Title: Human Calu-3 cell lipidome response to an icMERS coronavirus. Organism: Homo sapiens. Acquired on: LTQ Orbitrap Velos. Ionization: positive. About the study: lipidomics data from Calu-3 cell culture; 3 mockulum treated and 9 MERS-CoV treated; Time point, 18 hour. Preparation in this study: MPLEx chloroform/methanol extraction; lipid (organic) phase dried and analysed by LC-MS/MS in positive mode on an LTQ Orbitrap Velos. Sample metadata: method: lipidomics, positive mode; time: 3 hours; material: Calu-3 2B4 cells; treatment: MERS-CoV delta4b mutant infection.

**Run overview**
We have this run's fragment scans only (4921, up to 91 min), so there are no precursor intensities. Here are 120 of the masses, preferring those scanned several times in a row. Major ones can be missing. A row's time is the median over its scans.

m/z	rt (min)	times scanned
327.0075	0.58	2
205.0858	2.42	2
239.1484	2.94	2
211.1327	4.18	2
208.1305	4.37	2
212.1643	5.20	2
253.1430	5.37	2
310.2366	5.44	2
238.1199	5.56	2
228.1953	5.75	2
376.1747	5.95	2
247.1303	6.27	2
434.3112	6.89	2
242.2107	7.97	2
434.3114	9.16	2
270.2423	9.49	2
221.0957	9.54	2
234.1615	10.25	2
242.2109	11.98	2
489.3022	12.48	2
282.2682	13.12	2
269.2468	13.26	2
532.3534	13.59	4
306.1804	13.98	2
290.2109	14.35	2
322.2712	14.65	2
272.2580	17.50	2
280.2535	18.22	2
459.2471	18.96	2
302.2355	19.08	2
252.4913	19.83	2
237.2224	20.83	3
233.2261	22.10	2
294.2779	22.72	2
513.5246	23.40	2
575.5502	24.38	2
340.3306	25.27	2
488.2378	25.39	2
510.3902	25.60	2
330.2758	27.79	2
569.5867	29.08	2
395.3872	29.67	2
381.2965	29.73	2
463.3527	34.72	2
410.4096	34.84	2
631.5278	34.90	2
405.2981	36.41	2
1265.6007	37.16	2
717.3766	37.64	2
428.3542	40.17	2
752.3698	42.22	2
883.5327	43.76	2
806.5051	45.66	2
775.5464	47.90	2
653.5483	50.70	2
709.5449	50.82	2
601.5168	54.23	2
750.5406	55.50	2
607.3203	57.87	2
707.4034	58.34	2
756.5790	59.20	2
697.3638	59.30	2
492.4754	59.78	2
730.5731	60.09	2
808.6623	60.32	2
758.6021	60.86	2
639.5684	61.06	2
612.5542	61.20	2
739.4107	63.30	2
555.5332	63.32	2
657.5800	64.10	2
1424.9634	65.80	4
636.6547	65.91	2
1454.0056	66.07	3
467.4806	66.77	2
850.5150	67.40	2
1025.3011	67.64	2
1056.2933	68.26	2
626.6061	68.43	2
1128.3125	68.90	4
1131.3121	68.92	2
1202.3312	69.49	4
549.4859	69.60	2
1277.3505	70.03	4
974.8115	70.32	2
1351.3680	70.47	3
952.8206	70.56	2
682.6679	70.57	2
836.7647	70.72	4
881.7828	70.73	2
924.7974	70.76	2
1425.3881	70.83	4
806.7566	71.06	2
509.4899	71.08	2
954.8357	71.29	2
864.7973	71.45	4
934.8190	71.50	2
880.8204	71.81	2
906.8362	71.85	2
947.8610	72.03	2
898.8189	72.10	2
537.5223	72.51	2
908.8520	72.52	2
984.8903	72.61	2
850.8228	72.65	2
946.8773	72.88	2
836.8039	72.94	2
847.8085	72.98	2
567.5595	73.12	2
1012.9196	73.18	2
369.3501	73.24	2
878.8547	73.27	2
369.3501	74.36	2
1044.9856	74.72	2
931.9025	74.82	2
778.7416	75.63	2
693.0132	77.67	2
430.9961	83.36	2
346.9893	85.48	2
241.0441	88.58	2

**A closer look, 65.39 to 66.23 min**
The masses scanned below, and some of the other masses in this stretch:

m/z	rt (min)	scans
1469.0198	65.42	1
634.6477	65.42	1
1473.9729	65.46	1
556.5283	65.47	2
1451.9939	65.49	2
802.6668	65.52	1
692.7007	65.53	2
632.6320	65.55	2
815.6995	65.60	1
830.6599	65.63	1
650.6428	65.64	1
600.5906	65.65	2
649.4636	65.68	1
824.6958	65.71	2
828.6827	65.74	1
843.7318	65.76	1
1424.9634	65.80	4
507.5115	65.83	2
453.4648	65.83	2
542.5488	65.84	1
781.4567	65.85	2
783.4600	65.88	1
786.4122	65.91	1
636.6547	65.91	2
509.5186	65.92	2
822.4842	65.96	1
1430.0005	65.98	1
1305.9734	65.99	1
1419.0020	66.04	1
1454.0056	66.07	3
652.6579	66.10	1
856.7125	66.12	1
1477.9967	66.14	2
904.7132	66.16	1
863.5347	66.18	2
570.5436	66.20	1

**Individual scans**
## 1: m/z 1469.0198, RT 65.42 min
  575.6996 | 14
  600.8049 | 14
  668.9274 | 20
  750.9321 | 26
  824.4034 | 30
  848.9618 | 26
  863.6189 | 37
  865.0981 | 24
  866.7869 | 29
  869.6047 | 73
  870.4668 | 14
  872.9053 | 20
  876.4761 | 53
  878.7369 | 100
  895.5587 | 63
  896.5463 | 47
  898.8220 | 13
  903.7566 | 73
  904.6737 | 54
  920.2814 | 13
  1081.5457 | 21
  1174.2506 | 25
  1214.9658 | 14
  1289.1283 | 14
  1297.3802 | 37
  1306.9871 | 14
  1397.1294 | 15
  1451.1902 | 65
Tentative composition C81H148NO17P2+. A better scan would help confirm this. Some main peaks are unassigned, so the spectrum may be mixed.

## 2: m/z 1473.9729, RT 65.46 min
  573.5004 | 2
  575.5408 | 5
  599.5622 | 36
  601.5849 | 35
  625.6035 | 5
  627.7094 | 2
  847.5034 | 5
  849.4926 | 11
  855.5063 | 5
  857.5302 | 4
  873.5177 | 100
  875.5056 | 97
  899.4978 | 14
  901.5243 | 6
Tentative composition C81H144NaO17P2+. Another ion of the same compound would help confirm this. Some main peaks are unassigned, so the spectrum may be mixed.

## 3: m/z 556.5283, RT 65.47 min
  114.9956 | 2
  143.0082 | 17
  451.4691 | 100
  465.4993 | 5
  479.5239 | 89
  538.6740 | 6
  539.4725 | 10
Tentative composition C34H70NO4+. A better scan would help confirm this.

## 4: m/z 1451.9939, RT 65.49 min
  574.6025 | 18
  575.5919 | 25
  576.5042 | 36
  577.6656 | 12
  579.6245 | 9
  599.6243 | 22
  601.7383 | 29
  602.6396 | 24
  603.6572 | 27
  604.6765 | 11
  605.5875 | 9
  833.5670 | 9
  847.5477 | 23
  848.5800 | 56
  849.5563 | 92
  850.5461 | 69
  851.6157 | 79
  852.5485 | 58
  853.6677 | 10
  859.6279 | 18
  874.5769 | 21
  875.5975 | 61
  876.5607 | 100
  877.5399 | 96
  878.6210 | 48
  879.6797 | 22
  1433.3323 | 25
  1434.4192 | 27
Tentative composition C81H145O17P2+. Another ion of the same compound would help confirm this. Some main peaks are unassigned, so the spectrum may be mixed.

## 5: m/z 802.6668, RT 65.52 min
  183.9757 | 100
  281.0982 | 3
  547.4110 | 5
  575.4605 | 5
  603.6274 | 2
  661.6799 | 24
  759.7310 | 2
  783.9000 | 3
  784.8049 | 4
Ion formula C46H93NO7P+; adduct and structure open. A better scan would help confirm this.

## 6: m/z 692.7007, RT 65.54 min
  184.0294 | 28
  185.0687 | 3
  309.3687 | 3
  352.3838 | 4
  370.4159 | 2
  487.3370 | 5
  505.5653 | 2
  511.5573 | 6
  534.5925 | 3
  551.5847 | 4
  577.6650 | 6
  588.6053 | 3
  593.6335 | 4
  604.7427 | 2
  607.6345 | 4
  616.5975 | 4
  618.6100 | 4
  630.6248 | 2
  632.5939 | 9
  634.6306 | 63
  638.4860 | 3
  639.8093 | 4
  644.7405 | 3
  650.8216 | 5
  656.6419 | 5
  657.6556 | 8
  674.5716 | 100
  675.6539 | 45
Likely inorganic or metal-containing ion. Confidence 0.65.

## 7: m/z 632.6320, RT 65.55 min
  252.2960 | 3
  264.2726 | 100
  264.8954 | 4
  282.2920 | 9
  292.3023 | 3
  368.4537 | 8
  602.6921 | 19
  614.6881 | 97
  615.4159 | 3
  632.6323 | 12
Likely inorganic or metal-containing ion. A better scan would help confirm this. Confidence 0.78.

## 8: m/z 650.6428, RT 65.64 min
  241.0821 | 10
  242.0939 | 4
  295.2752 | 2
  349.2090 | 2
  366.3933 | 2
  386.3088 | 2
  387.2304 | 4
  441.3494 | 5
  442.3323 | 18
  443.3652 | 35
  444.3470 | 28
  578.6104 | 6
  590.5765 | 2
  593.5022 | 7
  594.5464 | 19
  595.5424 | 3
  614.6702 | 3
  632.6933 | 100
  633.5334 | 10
Tentative composition C42H84NO3+. A better scan would help confirm this.

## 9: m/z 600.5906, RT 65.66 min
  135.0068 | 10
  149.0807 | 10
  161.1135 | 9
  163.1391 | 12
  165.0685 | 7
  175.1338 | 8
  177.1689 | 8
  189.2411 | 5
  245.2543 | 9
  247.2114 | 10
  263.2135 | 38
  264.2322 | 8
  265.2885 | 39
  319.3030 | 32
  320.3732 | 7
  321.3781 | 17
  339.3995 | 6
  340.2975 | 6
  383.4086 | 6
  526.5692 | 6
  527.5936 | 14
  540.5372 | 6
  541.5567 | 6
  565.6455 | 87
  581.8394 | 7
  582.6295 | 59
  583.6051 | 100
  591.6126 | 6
Tentative composition C37H78NO4+.

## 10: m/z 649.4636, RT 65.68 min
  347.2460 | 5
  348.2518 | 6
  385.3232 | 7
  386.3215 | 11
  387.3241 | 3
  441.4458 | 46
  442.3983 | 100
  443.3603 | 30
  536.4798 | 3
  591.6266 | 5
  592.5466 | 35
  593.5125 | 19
Tentative composition C42H64O3P+. The selected precursor is its M+2 isotope peak.

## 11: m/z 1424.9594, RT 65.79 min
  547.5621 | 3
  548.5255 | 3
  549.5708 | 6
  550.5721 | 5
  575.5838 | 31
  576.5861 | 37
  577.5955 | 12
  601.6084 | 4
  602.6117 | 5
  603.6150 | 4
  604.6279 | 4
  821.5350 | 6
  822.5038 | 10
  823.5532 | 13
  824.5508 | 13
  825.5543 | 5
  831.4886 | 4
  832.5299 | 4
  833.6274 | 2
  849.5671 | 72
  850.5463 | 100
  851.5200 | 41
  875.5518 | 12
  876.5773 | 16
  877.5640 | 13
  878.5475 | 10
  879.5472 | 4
Tentative composition C77H142NaO17P2+. The selected precursor is its M+1 isotope peak.

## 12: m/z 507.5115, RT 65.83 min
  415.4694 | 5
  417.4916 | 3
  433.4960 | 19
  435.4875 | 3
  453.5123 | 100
Tentative composition C34H67O2+. A better scan would help confirm this. Some main peaks are unassigned, so the spectrum may be mixed.

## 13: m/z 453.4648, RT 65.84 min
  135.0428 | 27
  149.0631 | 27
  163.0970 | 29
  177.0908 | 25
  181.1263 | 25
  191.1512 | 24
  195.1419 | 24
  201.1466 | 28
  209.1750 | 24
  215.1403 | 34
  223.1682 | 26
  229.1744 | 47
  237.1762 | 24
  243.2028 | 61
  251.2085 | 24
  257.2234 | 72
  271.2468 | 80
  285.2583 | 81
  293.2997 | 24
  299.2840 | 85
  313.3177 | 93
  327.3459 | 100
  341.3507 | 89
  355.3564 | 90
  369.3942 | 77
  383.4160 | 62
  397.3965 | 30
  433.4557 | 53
Tentative composition C30H61O2+. Some main peaks are unassigned, so the spectrum may be mixed.

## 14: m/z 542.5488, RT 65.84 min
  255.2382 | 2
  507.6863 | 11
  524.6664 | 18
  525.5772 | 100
Tentative composition C34H72NO3+. A better scan would help confirm this. Some main peaks are unassigned, so the spectrum may be mixed.

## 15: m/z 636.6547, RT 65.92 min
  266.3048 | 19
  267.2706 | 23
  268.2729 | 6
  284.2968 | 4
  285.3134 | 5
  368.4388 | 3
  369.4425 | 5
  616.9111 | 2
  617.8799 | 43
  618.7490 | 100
Likely inorganic or metal-containing ion. Confidence 0.80.

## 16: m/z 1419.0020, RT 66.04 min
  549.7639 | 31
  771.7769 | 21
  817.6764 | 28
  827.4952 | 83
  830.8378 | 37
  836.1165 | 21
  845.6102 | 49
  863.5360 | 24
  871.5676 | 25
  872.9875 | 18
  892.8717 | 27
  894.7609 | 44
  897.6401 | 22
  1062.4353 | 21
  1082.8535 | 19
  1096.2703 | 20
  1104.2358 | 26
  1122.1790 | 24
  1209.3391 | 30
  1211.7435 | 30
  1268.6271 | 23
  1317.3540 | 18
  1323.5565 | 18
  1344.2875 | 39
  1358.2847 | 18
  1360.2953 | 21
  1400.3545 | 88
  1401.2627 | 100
Tentative composition C77H146NO17P2+. A better scan would help confirm this. Some main peaks are unassigned, so the spectrum may be mixed.

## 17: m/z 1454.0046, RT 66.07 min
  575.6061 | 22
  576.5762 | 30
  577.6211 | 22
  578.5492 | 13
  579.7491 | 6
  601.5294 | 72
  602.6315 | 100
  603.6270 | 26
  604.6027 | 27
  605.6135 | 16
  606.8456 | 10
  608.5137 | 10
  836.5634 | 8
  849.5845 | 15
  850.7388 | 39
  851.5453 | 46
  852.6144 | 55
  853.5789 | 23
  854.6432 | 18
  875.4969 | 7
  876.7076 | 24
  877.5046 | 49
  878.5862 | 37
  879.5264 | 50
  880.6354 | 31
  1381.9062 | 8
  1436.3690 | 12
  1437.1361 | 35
Tentative composition C81H147O17P2+. Another ion of the same compound would help confirm this. Some main peaks are unassigned, so the spectrum may be mixed.

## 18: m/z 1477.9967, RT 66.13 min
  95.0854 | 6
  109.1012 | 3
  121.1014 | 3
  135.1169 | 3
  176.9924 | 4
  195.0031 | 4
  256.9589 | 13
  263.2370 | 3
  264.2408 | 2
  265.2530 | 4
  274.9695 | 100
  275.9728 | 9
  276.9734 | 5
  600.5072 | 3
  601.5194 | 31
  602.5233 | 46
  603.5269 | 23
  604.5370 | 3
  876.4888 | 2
Tentatively the lipid CL 72:5 (C81H148O17P2, [M+Na]+). Confidence 0.56.
Peak formulas, by exact mass:
  m/z 95.0854 C7H11+
  m/z 176.9924 C3H7NaO5P+
  m/z 256.9589 C3H8NaO8P2+
  m/z 265.2530 C18H33O+
  m/z 274.9695 C3H10NaO9P2+

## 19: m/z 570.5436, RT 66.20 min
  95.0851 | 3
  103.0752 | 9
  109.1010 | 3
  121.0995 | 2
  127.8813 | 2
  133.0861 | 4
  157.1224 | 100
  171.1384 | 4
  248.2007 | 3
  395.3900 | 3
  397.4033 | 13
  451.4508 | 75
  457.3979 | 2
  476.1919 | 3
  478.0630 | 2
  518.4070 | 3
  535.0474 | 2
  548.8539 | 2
Ion C35H72NO4+, likely [M+NH4]+ of C35H68O4; structure open. Confidence 0.72.
Peak formulas, by exact mass:
  m/z 103.0752 C5H11O2+
  m/z 157.1224 C9H17O2+
  m/z 171.1384 C10H19O2+
  m/z 397.4033 C26H53O2+
  m/z 451.4508 C30H59O2+

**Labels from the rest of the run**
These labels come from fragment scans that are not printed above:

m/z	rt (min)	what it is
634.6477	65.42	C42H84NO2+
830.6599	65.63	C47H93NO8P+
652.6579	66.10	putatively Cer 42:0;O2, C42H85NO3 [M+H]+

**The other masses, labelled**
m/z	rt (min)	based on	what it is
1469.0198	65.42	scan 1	tentatively C81H148NO17P2+ (the spectrum may be mixed)
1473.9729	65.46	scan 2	tentatively C81H144NaO17P2+ (the spectrum may be mixed)
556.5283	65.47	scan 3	tentatively C34H70NO4+
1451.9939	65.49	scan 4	tentatively C81H145O17P2+ (the spectrum may be mixed)
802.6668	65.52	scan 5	probably C46H93NO7P+
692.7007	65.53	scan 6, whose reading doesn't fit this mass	unassigned
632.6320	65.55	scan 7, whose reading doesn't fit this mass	unassigned
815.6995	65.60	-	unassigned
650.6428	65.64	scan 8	tentatively C42H84NO3+
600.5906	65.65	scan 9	tentatively C37H78NO4+
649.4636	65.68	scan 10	perhaps an isotope peak of C42H64O3P+
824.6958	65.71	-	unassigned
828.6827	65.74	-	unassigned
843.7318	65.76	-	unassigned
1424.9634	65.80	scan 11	perhaps an isotope peak of C77H142NaO17P2+
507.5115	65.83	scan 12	tentatively C34H67O2+ (the spectrum may be mixed)
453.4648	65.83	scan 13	tentatively C30H61O2+ (the spectrum may be mixed)
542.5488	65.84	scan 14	tentatively C34H72NO3+ (the spectrum may be mixed)
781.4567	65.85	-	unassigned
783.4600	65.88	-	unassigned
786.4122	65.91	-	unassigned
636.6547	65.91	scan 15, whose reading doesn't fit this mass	unassigned
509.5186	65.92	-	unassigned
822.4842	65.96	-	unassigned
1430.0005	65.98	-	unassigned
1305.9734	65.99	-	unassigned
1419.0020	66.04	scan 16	tentatively C77H146NO17P2+ (the spectrum may be mixed)
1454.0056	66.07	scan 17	tentatively C81H147O17P2+ (the spectrum may be mixed)
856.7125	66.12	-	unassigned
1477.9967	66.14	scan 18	tentatively CL 72:5, C81H148O17P2 [M+Na]+
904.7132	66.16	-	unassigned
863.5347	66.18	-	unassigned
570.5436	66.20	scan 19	probably C35H68O4 [M+NH4]+